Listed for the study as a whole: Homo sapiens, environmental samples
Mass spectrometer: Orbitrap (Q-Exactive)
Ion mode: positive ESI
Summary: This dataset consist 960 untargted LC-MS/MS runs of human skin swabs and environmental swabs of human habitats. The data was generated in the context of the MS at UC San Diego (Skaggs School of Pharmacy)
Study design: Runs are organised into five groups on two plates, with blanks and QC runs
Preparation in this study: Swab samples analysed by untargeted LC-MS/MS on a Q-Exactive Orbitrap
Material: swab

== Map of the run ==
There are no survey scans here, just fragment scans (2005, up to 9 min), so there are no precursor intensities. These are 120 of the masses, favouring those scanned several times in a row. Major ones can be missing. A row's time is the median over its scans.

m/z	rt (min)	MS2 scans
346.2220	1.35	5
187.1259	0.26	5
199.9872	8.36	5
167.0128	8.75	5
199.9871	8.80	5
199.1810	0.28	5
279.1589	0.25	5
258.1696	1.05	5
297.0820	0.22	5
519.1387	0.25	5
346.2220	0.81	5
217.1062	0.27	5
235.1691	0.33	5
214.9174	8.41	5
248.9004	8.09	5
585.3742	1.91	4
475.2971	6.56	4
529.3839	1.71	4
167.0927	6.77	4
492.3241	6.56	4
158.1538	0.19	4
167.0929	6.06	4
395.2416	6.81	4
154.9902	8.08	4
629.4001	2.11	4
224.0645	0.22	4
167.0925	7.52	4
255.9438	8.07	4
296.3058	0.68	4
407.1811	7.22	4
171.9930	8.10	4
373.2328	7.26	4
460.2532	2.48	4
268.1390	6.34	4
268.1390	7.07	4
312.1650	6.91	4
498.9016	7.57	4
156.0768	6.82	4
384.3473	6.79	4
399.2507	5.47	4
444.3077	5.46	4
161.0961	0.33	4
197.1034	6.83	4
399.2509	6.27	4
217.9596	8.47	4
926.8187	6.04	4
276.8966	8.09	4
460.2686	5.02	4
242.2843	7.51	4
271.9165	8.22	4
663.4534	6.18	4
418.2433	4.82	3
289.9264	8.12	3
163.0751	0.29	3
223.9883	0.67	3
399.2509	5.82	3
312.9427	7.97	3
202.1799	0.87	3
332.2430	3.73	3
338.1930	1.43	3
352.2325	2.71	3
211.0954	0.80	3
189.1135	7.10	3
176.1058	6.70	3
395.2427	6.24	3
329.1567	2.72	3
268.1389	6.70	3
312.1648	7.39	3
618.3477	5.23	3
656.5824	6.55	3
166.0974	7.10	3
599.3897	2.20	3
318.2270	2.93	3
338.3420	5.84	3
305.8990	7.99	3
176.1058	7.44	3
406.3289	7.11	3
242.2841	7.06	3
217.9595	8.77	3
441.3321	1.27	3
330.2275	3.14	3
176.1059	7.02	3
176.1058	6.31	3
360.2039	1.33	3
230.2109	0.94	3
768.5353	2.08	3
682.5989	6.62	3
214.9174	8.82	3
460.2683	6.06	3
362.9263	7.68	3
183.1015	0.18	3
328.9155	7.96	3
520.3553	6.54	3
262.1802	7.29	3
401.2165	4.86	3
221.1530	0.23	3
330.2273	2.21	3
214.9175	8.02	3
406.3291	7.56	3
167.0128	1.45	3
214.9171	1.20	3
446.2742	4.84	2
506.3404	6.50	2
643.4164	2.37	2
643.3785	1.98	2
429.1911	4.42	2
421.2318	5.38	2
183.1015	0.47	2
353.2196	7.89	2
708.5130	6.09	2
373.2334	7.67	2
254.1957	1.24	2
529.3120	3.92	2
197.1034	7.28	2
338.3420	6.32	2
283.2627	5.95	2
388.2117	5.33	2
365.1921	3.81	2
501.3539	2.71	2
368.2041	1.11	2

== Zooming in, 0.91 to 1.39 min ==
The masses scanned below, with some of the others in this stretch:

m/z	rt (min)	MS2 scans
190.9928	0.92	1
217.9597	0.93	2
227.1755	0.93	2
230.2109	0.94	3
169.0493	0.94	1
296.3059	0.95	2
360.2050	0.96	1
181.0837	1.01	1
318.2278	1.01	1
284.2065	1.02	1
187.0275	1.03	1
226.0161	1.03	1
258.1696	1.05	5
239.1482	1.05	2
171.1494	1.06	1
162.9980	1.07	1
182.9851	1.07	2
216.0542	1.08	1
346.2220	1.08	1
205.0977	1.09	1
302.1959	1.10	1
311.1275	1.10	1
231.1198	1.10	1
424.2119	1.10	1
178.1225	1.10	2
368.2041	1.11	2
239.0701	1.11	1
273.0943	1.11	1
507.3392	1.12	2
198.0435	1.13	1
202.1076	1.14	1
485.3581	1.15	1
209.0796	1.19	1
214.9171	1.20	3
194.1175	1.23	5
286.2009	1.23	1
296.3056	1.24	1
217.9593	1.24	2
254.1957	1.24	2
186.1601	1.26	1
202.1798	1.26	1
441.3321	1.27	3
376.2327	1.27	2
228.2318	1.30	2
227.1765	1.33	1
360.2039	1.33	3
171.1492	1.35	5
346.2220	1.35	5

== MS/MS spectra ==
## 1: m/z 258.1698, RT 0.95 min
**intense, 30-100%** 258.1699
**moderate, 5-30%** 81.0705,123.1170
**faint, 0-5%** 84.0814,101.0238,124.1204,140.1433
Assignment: Assigned product ions: 101.0238 C4H5O3+, 81.0705 C6H9+. Likely formula C13H20O4 ([M+NH4]+, ion C13H24NO4+).

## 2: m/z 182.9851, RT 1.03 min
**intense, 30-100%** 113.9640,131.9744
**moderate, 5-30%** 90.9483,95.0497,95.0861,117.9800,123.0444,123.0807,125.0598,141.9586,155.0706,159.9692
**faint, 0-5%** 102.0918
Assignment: Reads as iron adduct ion (FeC5H7N2O2+). This scan alone may not settle the call.

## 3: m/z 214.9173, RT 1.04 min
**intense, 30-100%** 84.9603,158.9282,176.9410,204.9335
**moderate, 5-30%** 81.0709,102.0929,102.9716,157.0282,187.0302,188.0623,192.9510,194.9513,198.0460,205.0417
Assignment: Likely inorganic or metal-containing ion.

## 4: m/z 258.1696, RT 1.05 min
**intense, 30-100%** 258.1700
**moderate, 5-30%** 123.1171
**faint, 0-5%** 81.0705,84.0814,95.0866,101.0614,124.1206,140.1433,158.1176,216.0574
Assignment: Assigned product ions: 158.1176 C8H16NO2+, 95.0866 C7H11+, 81.0705 C6H9+. Likely formula C13H20O4 ([M+NH4]+, ion C13H24NO4+).

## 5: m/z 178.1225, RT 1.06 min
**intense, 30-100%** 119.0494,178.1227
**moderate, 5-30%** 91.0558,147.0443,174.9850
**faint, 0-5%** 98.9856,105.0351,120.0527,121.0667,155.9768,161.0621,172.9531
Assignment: Ion formula C11H16NO+; adduct and structure open.

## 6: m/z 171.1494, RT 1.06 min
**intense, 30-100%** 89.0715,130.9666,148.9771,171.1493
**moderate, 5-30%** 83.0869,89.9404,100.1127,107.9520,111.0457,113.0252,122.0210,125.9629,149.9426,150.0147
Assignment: Tentative composition C9H19N2O+. Some main peaks are unassigned, so the spectrum may be mixed.

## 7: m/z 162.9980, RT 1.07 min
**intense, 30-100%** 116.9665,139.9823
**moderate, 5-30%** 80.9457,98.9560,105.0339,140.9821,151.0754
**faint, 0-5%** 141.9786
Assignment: Likely inorganic or metal-containing ion.

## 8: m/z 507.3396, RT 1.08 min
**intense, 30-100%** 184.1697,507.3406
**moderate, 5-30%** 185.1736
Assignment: Likely formula C26H48N2O6 ([M+Na]+, ion C26H48N2NaO6+). Another ion of the same compound would help confirm this.

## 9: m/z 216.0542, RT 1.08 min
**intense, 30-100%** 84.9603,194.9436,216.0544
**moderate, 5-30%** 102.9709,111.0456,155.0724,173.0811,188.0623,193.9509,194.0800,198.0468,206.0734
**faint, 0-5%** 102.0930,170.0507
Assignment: Reads as calcium adduct ion (CaC8H13N2ONa+).

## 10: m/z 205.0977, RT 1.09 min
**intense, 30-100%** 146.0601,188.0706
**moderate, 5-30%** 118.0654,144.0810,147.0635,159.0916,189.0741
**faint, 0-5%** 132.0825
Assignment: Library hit: Tryptophan; C11H12N2O2; [M+H]+; NC(Cc1c[nH]c2ccccc12)C(=O)O. Alternative with the same formula: O=C(O)CNCc1c[nH]c2ccccc12.

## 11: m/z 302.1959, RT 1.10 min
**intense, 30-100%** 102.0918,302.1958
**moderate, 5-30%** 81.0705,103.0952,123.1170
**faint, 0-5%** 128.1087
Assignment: Assigned ions: 102.0918 C5H12NO+, 81.0705 C6H9+. [M+H]+ of C15H27NO5; best candidate, uncertain: CC1(C)CC(OC(=O)CCC(=O)O)CC(C)(C)N1CCO.
Possible structures for C15H27NO5 [M+H]+ (probability): CC1(C)CC(OC(=O)CCC(=O)O)CC(C)(C)N1CCO 0.66 | CC1(C)CC(O)CC(C)(C)N1CCOC(=O)CCC(=O)O 0.05 | CCON1C(C)(C)CC(OC(=O)CCC(=O)O)CC1(C)C 0.04 | CC(O)N1C(C)(C)CC(OC(=O)CCC(=O)O)CC1(C)C 0.03 | something else 0.22

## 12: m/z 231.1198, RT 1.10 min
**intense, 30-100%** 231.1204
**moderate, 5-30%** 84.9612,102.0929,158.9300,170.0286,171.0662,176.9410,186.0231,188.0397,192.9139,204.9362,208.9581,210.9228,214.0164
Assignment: Tentative composition C9H20NaO5+. Another ion of the same compound would help confirm this.

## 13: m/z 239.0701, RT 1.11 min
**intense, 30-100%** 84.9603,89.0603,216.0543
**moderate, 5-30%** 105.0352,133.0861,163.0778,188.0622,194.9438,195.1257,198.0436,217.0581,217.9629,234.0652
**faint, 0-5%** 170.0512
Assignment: Reads as calcium adduct ion (CaC9H15N2O3+).

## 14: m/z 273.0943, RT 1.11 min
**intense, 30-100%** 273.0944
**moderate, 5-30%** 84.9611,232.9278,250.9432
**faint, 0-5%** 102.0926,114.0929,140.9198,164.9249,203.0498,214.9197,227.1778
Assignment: Likely inorganic or metal-containing ion.

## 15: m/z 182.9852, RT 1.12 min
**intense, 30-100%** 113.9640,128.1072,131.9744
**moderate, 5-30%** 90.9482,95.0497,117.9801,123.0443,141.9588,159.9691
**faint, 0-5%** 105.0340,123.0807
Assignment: Reads as iron adduct ion (FeC5H7N2O2+). This scan alone may not settle the call.

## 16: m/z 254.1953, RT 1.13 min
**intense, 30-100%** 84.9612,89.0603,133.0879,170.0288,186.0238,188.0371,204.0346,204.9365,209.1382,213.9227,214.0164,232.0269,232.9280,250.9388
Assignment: Neutral losses: C2H7N to 209.1382. Tentative composition C11H28NO5+. This scan alone may not settle the call. Some main peaks are unassigned, so the spectrum may be mixed.

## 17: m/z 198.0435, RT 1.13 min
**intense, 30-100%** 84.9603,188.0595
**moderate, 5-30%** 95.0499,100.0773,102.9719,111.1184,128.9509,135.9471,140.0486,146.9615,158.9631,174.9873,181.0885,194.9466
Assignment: Small ions: 95.0499 C6H7O+. No formula scored well. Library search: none.

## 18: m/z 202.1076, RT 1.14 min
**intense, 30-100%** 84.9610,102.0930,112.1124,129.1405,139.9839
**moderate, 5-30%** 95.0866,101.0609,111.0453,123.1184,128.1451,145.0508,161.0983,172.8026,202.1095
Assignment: Neutral losses: C3H9NO2 to 111.0453. Tentative composition C9H16NO4+. This scan alone may not settle the call.

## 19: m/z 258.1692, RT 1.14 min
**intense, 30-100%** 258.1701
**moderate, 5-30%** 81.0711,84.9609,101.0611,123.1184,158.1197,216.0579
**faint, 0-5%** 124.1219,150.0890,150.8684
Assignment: Tentative composition C13H24NO4+. This scan alone may not settle the call.

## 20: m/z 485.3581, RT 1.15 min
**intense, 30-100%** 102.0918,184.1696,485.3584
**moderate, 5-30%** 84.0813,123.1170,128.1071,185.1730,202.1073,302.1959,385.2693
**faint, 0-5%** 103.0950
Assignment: Assigned ions: 385.2693 C20H37N2O5+, 302.1959 C15H28NO5+, 184.1696 C11H22NO+, 102.0918 C5H12NO+. Likely formula C26H48N2O6 ([M+H]+, ion C26H49N2O6+).
Possible structures for C26H48N2O6 [M+H]+ (probability): CC1(C)CC(OC(=O)CCC(=O)OC2CC(C)(C)N(CCO)C(C)(C)C2)CC(C)(C)N1CCO 0.49 | CCON1C(C)(C)CC(OC(=O)CCC(=O)OC2CC(C)(C)N(OCC)C(C)(C)C2)CC1(C)C 0.05 | something else 0.46

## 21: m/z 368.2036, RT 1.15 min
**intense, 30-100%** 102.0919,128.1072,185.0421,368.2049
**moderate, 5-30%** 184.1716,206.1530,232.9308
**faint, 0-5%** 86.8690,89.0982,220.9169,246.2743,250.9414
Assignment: Likely formula C17H31NO6 ([M+Na]+, ion C17H31NNaO6+). Another ion of the same compound would help confirm this.

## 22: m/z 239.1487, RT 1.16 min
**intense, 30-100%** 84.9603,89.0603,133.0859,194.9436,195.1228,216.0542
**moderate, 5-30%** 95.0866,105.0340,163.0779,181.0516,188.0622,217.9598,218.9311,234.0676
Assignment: Assigned product ions: 195.1228 C8H19O5+, 133.0859 C6H13O3+, 105.0340 C7H5O+, 89.0603 C4H9O2+. Likely pentaethylene glycol, OCCOCCOCCOCCOCCO (C10H22O6, [M+H]+).
Possible structures for C10H22O6 [M+H]+ (probability): pentaethylene glycol, OCCOCCOCCOCCOCCO 0.72 | something else 0.28

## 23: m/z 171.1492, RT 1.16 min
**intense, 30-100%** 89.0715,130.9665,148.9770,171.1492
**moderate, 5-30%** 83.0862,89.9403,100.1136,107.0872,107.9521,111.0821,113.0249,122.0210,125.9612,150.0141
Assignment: Tentative composition C9H19N2O+. Some main peaks are unassigned, so the spectrum may be mixed.

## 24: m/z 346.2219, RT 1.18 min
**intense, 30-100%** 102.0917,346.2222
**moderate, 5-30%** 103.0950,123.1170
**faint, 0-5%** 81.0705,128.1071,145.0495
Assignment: Likely formula C17H31NO6 ([M+H]+, ion C17H32NO6+).
Possible structures for C17H31NO6 [M+H]+ (probability): CC1(C)CC(OC(=O)CCC(=O)OCCO)CC(C)(C)N1CCO (in silico) 0.16 | CC1(C)CC(OCCOC(=O)CCC(=O)O)CC(C)(C)N1CCO (in silico) 0.05 | something else 0.79

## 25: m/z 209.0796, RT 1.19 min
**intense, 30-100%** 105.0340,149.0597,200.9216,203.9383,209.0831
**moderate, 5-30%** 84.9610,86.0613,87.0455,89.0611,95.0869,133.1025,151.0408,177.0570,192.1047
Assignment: Neutral losses: C2H4O2 to 149.0597. Assigned product ions: 149.0597 C9H9O2+, 105.0340 C7H5O+. Likely formula C11H12O4 ([M+H]+, ion C11H13O4+).

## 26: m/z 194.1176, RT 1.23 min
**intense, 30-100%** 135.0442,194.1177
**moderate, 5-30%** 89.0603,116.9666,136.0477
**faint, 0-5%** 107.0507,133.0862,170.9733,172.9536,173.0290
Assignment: Ion formula C11H16NO2+; adduct and structure open.

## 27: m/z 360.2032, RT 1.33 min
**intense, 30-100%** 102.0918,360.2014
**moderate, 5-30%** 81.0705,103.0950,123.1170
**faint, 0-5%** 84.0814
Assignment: Fragment formulas: 102.0918 C5H12NO+, 84.0814 C5H10N+, 81.0705 C6H9+. Likely formula C17H29NO7 ([M+H]+, ion C17H30NO7+).
Possible structures for C17H29NO7 [M+H]+ (probability): CC1(C)CC(OC(=O)CC(CC(=O)O)C(=O)O)CC(C)(C)N1CCO (in silico) 0.13 | something else 0.87

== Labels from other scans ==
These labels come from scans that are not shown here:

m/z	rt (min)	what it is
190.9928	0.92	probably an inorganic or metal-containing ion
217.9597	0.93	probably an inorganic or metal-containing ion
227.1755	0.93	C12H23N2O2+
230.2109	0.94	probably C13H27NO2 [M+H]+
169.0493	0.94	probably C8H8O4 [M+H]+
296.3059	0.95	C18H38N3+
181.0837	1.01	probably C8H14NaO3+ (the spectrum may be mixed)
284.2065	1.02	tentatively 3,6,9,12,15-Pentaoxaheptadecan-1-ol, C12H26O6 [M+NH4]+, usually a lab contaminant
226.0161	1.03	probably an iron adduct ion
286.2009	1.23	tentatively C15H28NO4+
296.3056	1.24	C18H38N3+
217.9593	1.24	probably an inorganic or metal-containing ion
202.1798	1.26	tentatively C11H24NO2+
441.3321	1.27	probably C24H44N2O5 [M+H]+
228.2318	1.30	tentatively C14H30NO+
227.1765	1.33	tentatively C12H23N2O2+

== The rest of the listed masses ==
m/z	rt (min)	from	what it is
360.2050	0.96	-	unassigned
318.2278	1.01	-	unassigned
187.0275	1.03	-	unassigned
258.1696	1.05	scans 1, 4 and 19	probably C13H20O4 [M+NH4]+
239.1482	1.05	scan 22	likely pentaethylene glycol, C10H22O6 [M+H]+, usually a lab contaminant
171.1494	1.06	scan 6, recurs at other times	tentatively C9H19N2O+ (the spectrum may be mixed) (perhaps background, or a peak's tail)
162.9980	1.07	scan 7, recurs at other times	probably an inorganic or metal-containing ion (perhaps background, or a peak's tail)
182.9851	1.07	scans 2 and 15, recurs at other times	probably an iron adduct ion (perhaps background, or a peak's tail)
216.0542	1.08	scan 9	probably a calcium adduct ion
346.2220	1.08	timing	probably [M+H]+ of the molecule that gives 368.2041 (C17H31NO6)
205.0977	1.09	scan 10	putatively Tryptophan or an isomer, C11H12N2O2 [M+H]+
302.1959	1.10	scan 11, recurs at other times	tentatively CC1(C)CC(OC(=O)CCC(=O)O)CC(C)(C)N1CCO, C15H27NO5 [M+H]+, usually a lab contaminant (perhaps background, or a peak's tail)
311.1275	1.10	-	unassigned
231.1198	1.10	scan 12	tentatively C9H20NaO5+
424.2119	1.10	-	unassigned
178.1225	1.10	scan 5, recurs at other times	C11H16NO+ (perhaps background, or a peak's tail)
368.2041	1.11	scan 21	probably C17H31NO6 [M+Na]+
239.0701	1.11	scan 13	probably a calcium adduct ion
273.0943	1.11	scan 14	probably an inorganic or metal-containing ion
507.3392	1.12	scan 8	probably C26H48N2O6 [M+Na]+
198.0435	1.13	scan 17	unassigned
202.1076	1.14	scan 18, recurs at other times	tentatively C9H16NO4+ (perhaps background, or a peak's tail)
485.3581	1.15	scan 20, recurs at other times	probably C26H48N2O6 [M+H]+ (perhaps background, or a peak's tail)
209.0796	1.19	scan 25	probably C11H12O4 [M+H]+
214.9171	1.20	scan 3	probably an inorganic or metal-containing ion
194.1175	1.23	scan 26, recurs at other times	C11H16NO2+ (perhaps background, or a peak's tail)
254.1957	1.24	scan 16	tentatively C11H28NO5+ (the spectrum may be mixed)
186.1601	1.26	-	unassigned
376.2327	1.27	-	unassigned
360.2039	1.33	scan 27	probably C17H29NO7 [M+H]+
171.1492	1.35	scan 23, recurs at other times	tentatively C9H19N2O+ (the spectrum may be mixed) (perhaps background, or a peak's tail)
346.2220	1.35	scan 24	probably C17H31NO6 [M+H]+

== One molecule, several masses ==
- At 1.11 min, 2 masses probably come from one molecule, C17H31NO6: 368.2041 [M+Na]+ and 346.2220 [M+H]+.